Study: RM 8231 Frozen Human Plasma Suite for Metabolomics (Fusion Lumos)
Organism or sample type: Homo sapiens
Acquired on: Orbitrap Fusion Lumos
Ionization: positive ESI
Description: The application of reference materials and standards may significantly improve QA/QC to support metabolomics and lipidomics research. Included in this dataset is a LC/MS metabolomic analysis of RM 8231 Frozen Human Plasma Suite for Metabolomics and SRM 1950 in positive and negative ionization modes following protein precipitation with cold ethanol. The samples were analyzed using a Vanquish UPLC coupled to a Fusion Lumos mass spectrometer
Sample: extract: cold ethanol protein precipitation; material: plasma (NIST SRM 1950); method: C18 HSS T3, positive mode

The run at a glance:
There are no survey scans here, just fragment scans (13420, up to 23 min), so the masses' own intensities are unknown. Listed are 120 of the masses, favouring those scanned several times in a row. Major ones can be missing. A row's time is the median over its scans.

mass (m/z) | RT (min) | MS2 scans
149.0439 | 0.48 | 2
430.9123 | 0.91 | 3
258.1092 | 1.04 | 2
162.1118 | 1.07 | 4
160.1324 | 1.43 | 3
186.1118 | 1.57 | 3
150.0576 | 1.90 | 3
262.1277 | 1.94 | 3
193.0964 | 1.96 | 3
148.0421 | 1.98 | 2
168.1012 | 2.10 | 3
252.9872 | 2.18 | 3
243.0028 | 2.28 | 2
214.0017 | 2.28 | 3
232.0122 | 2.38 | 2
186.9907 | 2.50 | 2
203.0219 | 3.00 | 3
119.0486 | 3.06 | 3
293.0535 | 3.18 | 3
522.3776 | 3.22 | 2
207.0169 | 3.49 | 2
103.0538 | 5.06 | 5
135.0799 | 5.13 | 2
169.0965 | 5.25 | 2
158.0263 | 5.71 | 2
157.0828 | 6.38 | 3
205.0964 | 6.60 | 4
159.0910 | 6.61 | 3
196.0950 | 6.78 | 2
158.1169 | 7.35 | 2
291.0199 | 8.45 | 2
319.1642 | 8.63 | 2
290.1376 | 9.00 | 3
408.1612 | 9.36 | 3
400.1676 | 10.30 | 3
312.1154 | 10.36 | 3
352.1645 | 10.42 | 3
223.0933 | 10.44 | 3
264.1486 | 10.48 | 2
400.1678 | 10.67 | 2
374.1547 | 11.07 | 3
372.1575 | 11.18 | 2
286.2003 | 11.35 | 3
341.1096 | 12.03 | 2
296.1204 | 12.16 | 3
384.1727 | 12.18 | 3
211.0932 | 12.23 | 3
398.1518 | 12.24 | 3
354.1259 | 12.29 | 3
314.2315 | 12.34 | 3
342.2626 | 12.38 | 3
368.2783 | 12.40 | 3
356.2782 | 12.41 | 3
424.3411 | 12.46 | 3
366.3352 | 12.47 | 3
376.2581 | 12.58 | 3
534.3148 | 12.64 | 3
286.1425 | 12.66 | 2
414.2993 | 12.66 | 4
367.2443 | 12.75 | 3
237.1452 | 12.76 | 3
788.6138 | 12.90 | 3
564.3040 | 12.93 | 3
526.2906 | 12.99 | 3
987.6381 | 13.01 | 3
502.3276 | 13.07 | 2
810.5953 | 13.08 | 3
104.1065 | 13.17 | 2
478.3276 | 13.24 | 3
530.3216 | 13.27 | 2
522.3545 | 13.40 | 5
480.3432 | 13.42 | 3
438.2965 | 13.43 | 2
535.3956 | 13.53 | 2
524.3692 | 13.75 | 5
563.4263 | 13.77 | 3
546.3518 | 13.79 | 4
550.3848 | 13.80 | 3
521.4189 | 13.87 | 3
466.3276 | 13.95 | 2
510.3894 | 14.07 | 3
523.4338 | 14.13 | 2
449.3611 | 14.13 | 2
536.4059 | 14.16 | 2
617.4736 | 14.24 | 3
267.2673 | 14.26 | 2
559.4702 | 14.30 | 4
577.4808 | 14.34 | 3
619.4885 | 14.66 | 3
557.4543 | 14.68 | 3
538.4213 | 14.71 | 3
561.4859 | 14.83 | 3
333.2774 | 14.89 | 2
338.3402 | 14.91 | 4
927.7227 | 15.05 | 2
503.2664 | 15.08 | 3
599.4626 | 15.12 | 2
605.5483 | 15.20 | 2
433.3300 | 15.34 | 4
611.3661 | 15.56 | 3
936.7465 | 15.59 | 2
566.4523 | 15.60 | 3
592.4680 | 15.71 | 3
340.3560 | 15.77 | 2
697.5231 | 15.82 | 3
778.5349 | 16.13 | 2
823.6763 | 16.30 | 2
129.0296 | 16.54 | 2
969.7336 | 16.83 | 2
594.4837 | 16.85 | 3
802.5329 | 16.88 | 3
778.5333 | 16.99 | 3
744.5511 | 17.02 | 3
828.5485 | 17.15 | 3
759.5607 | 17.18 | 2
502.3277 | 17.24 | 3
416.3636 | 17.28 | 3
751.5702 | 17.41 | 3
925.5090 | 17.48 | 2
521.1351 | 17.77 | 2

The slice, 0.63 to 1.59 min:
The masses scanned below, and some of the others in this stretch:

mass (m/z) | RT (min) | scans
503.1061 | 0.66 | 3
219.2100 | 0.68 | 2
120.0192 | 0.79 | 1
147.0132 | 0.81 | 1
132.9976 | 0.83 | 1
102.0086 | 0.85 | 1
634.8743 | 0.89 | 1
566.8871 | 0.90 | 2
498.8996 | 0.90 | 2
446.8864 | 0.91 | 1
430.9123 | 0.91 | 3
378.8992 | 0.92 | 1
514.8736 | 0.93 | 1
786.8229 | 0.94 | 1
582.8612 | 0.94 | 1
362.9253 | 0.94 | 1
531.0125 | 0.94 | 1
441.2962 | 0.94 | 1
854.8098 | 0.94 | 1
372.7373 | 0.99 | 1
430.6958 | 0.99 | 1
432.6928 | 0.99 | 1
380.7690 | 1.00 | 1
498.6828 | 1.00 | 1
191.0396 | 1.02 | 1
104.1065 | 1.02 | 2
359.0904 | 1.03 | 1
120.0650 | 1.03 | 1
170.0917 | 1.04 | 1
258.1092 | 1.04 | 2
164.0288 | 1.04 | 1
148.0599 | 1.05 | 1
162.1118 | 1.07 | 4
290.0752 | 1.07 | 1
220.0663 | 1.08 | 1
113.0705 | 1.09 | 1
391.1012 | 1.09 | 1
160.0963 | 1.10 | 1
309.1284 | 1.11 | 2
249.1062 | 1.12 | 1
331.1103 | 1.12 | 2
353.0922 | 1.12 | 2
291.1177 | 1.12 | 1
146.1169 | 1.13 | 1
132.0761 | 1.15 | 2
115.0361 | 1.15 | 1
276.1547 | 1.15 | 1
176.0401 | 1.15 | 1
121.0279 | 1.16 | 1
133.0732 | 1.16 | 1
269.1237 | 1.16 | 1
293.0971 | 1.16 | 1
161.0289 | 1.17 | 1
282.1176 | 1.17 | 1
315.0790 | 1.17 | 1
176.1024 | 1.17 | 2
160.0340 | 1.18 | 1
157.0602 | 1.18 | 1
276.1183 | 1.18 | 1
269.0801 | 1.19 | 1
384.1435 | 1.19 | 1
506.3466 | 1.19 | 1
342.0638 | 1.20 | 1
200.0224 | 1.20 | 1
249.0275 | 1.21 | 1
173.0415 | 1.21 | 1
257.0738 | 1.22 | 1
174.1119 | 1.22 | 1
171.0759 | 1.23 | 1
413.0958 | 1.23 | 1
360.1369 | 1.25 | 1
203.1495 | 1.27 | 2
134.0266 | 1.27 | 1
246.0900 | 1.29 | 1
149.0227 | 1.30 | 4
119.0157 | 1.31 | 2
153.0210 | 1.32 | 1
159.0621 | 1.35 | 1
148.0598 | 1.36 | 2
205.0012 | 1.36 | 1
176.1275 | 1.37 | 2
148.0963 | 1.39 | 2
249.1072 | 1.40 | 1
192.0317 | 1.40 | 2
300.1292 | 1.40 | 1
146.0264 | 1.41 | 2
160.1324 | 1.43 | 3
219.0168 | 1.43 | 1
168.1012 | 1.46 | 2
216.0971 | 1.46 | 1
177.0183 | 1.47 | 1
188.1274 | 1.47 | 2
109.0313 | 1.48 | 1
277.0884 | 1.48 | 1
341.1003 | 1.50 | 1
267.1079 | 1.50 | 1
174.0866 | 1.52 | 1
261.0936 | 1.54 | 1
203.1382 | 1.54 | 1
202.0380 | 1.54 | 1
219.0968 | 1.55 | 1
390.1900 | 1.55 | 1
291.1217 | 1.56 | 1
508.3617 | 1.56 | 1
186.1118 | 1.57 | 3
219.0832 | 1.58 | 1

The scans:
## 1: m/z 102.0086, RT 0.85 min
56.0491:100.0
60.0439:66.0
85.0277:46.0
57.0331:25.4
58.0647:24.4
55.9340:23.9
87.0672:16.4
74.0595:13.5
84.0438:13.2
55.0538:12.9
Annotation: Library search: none. Formula: undetermined.

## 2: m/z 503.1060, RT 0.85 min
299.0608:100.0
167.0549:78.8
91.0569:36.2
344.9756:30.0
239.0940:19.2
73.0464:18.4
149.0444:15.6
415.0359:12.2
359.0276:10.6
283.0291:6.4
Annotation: Likely siloxane background ion.

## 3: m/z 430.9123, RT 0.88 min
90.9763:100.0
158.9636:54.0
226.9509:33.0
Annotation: Likely salt cluster ion.

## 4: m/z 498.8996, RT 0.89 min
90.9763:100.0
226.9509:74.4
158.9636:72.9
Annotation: Likely salt cluster ion.

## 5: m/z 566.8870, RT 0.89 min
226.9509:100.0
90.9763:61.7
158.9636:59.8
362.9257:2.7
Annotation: Likely salt cluster ion.

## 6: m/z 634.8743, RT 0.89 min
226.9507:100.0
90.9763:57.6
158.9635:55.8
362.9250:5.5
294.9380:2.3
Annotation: Likely salt cluster ion.

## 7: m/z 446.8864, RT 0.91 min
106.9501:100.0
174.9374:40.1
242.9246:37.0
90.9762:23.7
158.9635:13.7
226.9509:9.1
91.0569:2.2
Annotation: Likely inorganic or metal-containing ion.

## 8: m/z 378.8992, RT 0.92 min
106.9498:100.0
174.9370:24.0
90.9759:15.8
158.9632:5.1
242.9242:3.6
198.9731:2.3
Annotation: Likely inorganic or metal-containing ion.

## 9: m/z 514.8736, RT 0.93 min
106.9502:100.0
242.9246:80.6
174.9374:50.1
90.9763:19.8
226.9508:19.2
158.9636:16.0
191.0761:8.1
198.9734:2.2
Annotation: Likely inorganic or metal-containing ion.

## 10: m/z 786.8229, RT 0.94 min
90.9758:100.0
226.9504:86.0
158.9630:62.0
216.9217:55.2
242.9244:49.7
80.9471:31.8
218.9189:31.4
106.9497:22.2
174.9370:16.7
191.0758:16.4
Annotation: Probably not a sample metabolite as such: salt cluster ion, C11H7O18F6Na9K+. This scan alone may not settle the call.

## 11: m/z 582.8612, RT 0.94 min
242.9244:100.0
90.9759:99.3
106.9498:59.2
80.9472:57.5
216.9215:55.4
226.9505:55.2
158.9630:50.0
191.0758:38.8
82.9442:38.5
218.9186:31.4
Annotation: Likely inorganic or metal-containing ion. This scan alone may not settle the call.

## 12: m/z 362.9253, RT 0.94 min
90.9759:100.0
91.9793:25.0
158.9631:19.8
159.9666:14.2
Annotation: Likely salt cluster ion.

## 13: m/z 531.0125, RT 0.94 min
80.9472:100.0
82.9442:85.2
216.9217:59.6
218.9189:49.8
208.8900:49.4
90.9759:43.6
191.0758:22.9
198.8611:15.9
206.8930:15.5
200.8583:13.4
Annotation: Likely inorganic or metal-containing ion.

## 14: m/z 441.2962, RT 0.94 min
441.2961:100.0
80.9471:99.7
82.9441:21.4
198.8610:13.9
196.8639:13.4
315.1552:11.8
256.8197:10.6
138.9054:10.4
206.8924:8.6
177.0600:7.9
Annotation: Composition C26H42NaO4+; not identified further. This scan alone may not settle the call. Some main peaks are unassigned, so the spectrum may be mixed.

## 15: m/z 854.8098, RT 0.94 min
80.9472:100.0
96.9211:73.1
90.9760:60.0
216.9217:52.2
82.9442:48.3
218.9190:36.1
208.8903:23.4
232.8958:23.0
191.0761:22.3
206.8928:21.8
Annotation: Probably not a sample metabolite as such: salt cluster ion, C12H12O24Na12K+. This scan alone may not settle the call.

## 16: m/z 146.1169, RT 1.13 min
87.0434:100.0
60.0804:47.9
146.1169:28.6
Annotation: Tentatively Deoxycarnitine, C[N+](C)(C)CCCC(=O)O (C7H16NO2, [M]+).
Fragment ions:
  60.0804: C3H10N+ (loss of C4H6O2)
  87.0434: C4H7O2+ (loss of C3H9N)
  146.1169: C7H16NO2+ (precursor)
Possible structures for C7H16NO2 [M]+ (probability):
  Deoxycarnitine, C[N+](C)(C)CCCC(=O)O: 0.61
  Acetylcholine, CC(=O)OCC[N+](C)(C)C: 0.10
  none of these: 0.29

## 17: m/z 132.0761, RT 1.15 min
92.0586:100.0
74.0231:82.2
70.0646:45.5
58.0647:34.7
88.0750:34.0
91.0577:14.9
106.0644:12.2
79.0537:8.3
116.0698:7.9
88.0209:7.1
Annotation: Composition C4H10N3O2+; not identified further. This scan alone may not settle the call.

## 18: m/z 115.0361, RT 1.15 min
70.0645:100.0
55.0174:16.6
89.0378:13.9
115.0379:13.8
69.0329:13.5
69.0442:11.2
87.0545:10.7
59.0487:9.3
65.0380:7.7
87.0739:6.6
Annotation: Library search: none. Formula: undetermined. By mass alone: 69.0442 C3H5N2+, 59.0487 C3H7O+.

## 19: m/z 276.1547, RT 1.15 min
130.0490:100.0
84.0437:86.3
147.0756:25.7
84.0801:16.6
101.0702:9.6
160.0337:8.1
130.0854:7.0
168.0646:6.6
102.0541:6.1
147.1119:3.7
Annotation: Tentative composition C11H22N3O5+. Class: Carboxylic acids and derivatives.
Fragment ions:
  84.0437: C4H6NO+
  84.0801: C5H10N+
  101.0702: C4H9N2O+
  102.0541: C4H8NO2+
  130.0490: C5H8NO3+
  130.0854: C6H12NO2+
  147.0756: C5H11N2O3+
  160.0337: C4H6N3O4+
  168.0646: C8H10NO3+

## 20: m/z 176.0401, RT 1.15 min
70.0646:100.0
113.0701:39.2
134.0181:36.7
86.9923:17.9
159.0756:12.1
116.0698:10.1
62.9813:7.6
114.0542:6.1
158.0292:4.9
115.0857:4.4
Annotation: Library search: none. Formula: undetermined.

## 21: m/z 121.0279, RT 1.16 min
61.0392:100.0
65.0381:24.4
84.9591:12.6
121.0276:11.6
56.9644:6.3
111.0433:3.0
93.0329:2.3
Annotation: Probably not a sample metabolite as such: calcium adduct ion, CaCH9N2O2+.

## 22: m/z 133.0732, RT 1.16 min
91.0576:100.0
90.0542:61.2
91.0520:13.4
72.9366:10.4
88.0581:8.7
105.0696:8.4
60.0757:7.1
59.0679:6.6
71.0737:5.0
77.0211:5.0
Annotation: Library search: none. Formula: undetermined. By mass alone: 90.0542 C3H8NO2+.

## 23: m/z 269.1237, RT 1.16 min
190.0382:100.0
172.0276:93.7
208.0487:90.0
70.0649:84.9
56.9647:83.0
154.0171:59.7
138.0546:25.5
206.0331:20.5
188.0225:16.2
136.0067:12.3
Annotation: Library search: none. Formula: undetermined. By mass alone: 138.0546 C7H8NO2+, 70.0649 C4H8N+. Commonly read as 70.0649 (proline immonium), though other structures fit.

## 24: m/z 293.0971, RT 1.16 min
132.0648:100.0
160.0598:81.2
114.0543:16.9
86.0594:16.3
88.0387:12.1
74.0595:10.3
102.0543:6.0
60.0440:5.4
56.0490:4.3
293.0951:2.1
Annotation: Level 2: EDTA | C10H16N2O8 | [M+H]+ | O=C(O)CN(CCN(CC(=O)O)CC(=O)O)CC(=O)O.
Fragment ions:
  56.0490: C3H6N+
  60.0440: C2H6NO+
  74.0595: C3H8NO+
  86.0594: C4H8NO+
  88.0387: C3H6NO2+
  102.0543: C4H8NO2+
  114.0543: C5H8NO2+
  132.0648: C5H10NO3+
  160.0598: C6H10NO4+ (piece *CCN(CC(=O)O)CC(=O)O)
  293.0951: C10H17N2O8+ (precursor)

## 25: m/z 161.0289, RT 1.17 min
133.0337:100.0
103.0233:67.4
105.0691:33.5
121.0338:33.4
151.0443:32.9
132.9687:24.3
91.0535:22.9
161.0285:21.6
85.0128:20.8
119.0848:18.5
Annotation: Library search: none. Formula: undetermined. Precursor loses CO to 133.0337.

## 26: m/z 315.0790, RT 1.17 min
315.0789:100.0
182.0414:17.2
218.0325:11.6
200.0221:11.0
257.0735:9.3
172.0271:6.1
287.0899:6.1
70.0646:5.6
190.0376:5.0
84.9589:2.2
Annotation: Comes out with scan 24, and together they fit one molecule, C10H16N2O8, as [M+H]+ there and [M+Na]+ here. Tentatively EDTA, O=C(O)CN(CCN(CC(=O)O)CC(=O)O)CC(=O)O (C10H16N2O8, [M+Na]+).

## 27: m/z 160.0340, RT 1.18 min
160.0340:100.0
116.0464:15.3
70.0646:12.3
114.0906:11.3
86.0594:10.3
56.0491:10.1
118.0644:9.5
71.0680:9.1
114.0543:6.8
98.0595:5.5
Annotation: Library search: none. Formula: undetermined.

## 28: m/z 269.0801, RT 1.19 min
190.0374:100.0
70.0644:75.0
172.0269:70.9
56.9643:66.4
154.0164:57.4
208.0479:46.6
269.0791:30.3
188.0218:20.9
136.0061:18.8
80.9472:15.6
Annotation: Probably not a sample metabolite as such: calcium adduct ion, CaC10H17N2O4+.

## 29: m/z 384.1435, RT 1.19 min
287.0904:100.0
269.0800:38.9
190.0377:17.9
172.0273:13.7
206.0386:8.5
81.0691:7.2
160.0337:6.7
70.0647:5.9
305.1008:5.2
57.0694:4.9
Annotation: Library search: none. Formula: undetermined. By mass alone: 81.0691 C6H9+, 70.0647 C4H8N+.

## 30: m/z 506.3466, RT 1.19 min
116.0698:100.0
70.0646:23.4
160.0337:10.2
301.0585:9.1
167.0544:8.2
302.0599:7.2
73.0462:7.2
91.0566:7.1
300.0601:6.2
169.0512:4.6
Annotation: [M+H]+ of C29H47NO6; probably Pro-CA, CC(CCC(=O)N1CCCC1C(=O)O)C1CCC2C3C(O)CC4CC(O)CCC4(C)C3CC(O)C12C or a near isomer.
Fragment ions:
  70.0646: C4H8N+
  116.0698: C5H10NO2+
  167.0544: C5H11O6+

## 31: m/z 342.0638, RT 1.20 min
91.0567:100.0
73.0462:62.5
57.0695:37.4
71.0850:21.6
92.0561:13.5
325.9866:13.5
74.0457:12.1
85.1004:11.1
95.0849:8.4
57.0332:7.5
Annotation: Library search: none. Formula: undetermined. By mass alone: 95.0849 C7H11+, 85.1004 C6H13+, 71.0850 C5H11+, 57.0695 C4H9+, 57.0332 C3H5O+.

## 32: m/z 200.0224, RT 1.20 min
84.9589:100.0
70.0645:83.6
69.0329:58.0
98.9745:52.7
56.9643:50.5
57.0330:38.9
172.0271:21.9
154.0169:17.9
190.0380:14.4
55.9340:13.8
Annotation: Probably not a sample metabolite as such: calcium adduct ion, CaC6H10NO4+.

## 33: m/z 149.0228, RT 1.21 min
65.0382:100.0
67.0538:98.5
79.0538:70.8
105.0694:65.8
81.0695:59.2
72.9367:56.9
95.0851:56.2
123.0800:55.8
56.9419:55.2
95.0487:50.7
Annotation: Tentative composition C8H5O3+. Some main peaks are unassigned, so the spectrum may be mixed.

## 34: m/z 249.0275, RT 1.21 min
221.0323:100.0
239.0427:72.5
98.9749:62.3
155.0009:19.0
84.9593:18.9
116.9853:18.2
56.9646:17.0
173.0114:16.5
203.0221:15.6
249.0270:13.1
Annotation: Probably not a sample metabolite as such: calcium adduct ion, CaC7H13O7+.

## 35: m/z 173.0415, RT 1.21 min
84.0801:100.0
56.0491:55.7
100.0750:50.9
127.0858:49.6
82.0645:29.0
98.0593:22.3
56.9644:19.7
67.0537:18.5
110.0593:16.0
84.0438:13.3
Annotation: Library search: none. Formula: undetermined.

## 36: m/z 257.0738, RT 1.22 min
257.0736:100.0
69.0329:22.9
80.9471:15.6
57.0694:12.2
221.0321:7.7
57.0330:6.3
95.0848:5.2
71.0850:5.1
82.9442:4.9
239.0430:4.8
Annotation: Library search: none. Formula: undetermined. By mass alone: 69.0329 C4H5O+, 57.0694 C4H9+, 57.0330 C3H5O+.

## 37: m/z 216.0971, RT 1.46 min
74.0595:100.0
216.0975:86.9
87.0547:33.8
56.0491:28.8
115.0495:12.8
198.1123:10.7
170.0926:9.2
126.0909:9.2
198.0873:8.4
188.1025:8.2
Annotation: Composition C8H14N3O4+; not identified further.
Fragment ions:
  56.0491: C3H6N+
  74.0595: C3H8NO+
  87.0547: C3H7N2O+
  115.0495: C4H7N2O2+
  126.0909: C7H12NO+ (loss of CH2N2O3)
  188.1025: C7H14N3O3+ (loss of CO)
  216.0975: C8H14N3O4+ (precursor)

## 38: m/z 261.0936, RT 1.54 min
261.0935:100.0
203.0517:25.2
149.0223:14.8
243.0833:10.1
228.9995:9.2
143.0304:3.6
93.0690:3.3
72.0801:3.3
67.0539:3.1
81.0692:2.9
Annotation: Ion C9H18NaO7+, likely [M+Na]+ of C9H18O7; structure open. Class: Fatty Acyls.
Fragment ions:
  67.0539: C5H7+
  81.0692: C6H9+
  93.0690: C7H9+
  143.0304: C4H8NaO4+
  203.0517: C6H12NaO6+ (loss of C3H6O)
  261.0935: C9H18NaO7+ (precursor)
Possible structures for C9H18O7 [M+Na]+ (probability):
  4,5,6,7,8,9-hexahydroxynonan-2-one, CC(=O)CC(O)C(O)C(O)C(O)C(O)CO: 0.17
  none of these: 0.83

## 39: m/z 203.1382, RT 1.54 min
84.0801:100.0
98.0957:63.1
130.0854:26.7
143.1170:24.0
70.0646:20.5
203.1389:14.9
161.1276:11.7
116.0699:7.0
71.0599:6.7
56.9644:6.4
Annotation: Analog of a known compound (CCCNCCCCC(NC(C)=O)C(=O)O); mass difference -28.0313, -C2H4. (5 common, 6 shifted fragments) Formula C9H18N2O3, [M+H]+. The scaffold is a hypothesis.
Fragment ions:
  84.0801: C5H10N+
  98.0957: C6H12N+
  130.0854: C6H12NO2+ (loss of C3H7NO)
  143.1170: C7H15N2O+ (loss of C2H4O2)
  161.1276: C7H17N2O2+ (loss of C2H2O)
  203.1389: C9H19N2O3+ (precursor)

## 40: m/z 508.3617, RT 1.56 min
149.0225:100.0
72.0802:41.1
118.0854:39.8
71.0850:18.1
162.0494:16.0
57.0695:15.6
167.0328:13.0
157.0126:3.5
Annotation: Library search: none. Formula: undetermined. By mass alone: 118.0854 C5H12NO2+, 72.0802 C4H10N+, 71.0850 C5H11+, 57.0695 C4H9+.

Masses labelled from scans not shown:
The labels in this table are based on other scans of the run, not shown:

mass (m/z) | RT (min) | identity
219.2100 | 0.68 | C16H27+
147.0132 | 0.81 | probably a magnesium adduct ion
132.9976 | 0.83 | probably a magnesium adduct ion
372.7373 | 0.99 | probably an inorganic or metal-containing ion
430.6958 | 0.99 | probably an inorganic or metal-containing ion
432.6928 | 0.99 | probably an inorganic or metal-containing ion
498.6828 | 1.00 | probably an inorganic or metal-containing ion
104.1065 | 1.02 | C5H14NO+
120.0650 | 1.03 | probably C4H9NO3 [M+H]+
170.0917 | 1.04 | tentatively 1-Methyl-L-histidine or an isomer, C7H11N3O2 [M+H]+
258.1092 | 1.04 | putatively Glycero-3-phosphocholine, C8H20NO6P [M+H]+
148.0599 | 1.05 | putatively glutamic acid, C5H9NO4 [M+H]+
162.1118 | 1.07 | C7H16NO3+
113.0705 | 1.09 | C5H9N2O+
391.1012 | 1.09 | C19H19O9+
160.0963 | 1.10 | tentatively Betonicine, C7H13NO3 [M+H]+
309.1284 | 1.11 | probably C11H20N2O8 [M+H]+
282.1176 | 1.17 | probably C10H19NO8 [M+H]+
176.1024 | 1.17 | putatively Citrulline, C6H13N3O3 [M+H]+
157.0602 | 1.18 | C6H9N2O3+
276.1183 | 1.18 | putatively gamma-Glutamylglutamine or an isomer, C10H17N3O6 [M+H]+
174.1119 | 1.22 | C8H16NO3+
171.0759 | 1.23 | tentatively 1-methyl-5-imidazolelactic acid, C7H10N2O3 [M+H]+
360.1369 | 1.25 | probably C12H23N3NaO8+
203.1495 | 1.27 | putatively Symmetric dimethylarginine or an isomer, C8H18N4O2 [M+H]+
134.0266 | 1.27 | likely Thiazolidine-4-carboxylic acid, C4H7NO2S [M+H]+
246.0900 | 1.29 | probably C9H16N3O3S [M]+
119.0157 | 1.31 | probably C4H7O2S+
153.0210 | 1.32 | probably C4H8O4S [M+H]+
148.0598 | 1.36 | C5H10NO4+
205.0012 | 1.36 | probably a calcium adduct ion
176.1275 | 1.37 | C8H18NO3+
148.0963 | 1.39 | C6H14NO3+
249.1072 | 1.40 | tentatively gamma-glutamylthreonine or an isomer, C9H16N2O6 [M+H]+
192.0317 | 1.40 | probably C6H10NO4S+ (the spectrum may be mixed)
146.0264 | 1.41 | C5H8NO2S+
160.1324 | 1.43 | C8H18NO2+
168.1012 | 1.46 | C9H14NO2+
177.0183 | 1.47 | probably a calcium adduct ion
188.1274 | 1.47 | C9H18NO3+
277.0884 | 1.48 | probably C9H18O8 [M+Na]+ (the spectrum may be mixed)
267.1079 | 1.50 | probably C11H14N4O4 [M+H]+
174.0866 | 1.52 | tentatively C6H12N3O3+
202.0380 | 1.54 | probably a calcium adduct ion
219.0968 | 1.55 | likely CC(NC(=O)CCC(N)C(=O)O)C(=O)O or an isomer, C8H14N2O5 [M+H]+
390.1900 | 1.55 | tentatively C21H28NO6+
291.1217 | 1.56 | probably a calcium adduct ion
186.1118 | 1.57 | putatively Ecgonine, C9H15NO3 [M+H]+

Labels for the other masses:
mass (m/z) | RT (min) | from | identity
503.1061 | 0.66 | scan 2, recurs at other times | probably a siloxane background ion (perhaps background, or a peak's tail)
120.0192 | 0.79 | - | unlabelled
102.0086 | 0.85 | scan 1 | unlabelled
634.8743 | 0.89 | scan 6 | probably a salt cluster ion
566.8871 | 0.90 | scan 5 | probably a salt cluster ion
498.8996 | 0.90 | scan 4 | probably a salt cluster ion
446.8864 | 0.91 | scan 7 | probably an inorganic or metal-containing ion
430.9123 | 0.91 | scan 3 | probably a salt cluster ion
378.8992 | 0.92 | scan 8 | probably an inorganic or metal-containing ion
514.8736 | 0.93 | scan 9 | probably an inorganic or metal-containing ion
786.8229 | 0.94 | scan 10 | probably a salt cluster ion
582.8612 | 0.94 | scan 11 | probably an inorganic or metal-containing ion
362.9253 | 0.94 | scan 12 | probably a salt cluster ion
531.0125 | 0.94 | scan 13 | probably an inorganic or metal-containing ion
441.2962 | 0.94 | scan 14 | probably C26H42NaO4+ (the spectrum may be mixed)
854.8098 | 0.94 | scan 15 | probably a salt cluster ion
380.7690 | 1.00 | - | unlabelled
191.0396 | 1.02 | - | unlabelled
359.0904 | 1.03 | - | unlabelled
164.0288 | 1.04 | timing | probably [M+2Na-H]+ of the molecule that gives 120.0650 (C4H9NO3)
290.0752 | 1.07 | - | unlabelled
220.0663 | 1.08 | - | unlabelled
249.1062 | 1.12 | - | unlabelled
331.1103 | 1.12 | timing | probably [M+Na]+ of the molecule that gives 309.1284 (C11H20N2O8)
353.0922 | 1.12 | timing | probably [M+2Na-H]+ of the molecule that gives 309.1284 (C11H20N2O8)
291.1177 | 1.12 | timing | probably [M+H-H2O]+ of the molecule that gives 309.1284 (C11H20N2O8)
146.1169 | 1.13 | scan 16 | tentatively Deoxycarnitine, C7H16NO2 [M]+
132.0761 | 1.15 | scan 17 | probably C4H10N3O2+
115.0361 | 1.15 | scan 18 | unlabelled
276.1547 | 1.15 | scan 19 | tentatively C11H22N3O5+
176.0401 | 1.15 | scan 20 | unlabelled
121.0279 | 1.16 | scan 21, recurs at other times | probably a calcium adduct ion (perhaps background, or a peak's tail)
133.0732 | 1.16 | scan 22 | unlabelled
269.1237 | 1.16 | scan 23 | unlabelled
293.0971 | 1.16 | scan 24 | putatively EDTA, C10H16N2O8 [M+H]+, usually a lab contaminant
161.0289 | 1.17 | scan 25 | unlabelled
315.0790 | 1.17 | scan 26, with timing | probably [M+Na]+ of the molecule that gives 293.0971 (putatively EDTA), usually a lab contaminant
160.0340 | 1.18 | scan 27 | unlabelled
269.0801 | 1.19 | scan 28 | probably a calcium adduct ion
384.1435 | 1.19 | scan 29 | unlabelled
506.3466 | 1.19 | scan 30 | likely Pro-CA or an isomer, C29H47NO6 [M+H]+
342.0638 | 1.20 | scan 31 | unlabelled
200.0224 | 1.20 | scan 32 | probably a calcium adduct ion
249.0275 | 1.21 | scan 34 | probably a calcium adduct ion
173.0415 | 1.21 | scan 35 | unlabelled
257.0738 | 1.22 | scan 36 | unlabelled
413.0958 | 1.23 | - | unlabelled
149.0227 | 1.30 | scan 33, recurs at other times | tentatively C8H5O3+ (the spectrum may be mixed) (perhaps background, or a peak's tail)
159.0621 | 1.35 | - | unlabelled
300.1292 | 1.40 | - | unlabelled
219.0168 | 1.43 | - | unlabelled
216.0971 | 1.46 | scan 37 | C8H14N3O4+
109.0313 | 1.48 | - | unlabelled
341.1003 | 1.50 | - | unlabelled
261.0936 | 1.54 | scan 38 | probably C9H18O7 [M+Na]+
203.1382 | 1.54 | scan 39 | probably C9H18N2O3 [M+H]+
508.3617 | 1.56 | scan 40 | unlabelled
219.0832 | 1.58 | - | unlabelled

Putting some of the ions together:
- At 1.03 min, 2 masses probably come from one molecule, C4H9NO3: 120.0650 [M+H]+ and 164.0288 [M+2Na-H]+.
- At 1.11 min, 4 masses probably come from one molecule, C11H20N2O8: 309.1284 [M+H]+, 331.1103 [M+Na]+, 291.1177 [M+H-H2O]+ and 353.0922 [M+2Na-H]+.
- At 1.16 min, 2 masses probably come from one molecule, putatively EDTA (C10H16N2O8), usually a lab contaminant: 293.0971 [M+H]+ and 315.0790 [M+Na]+.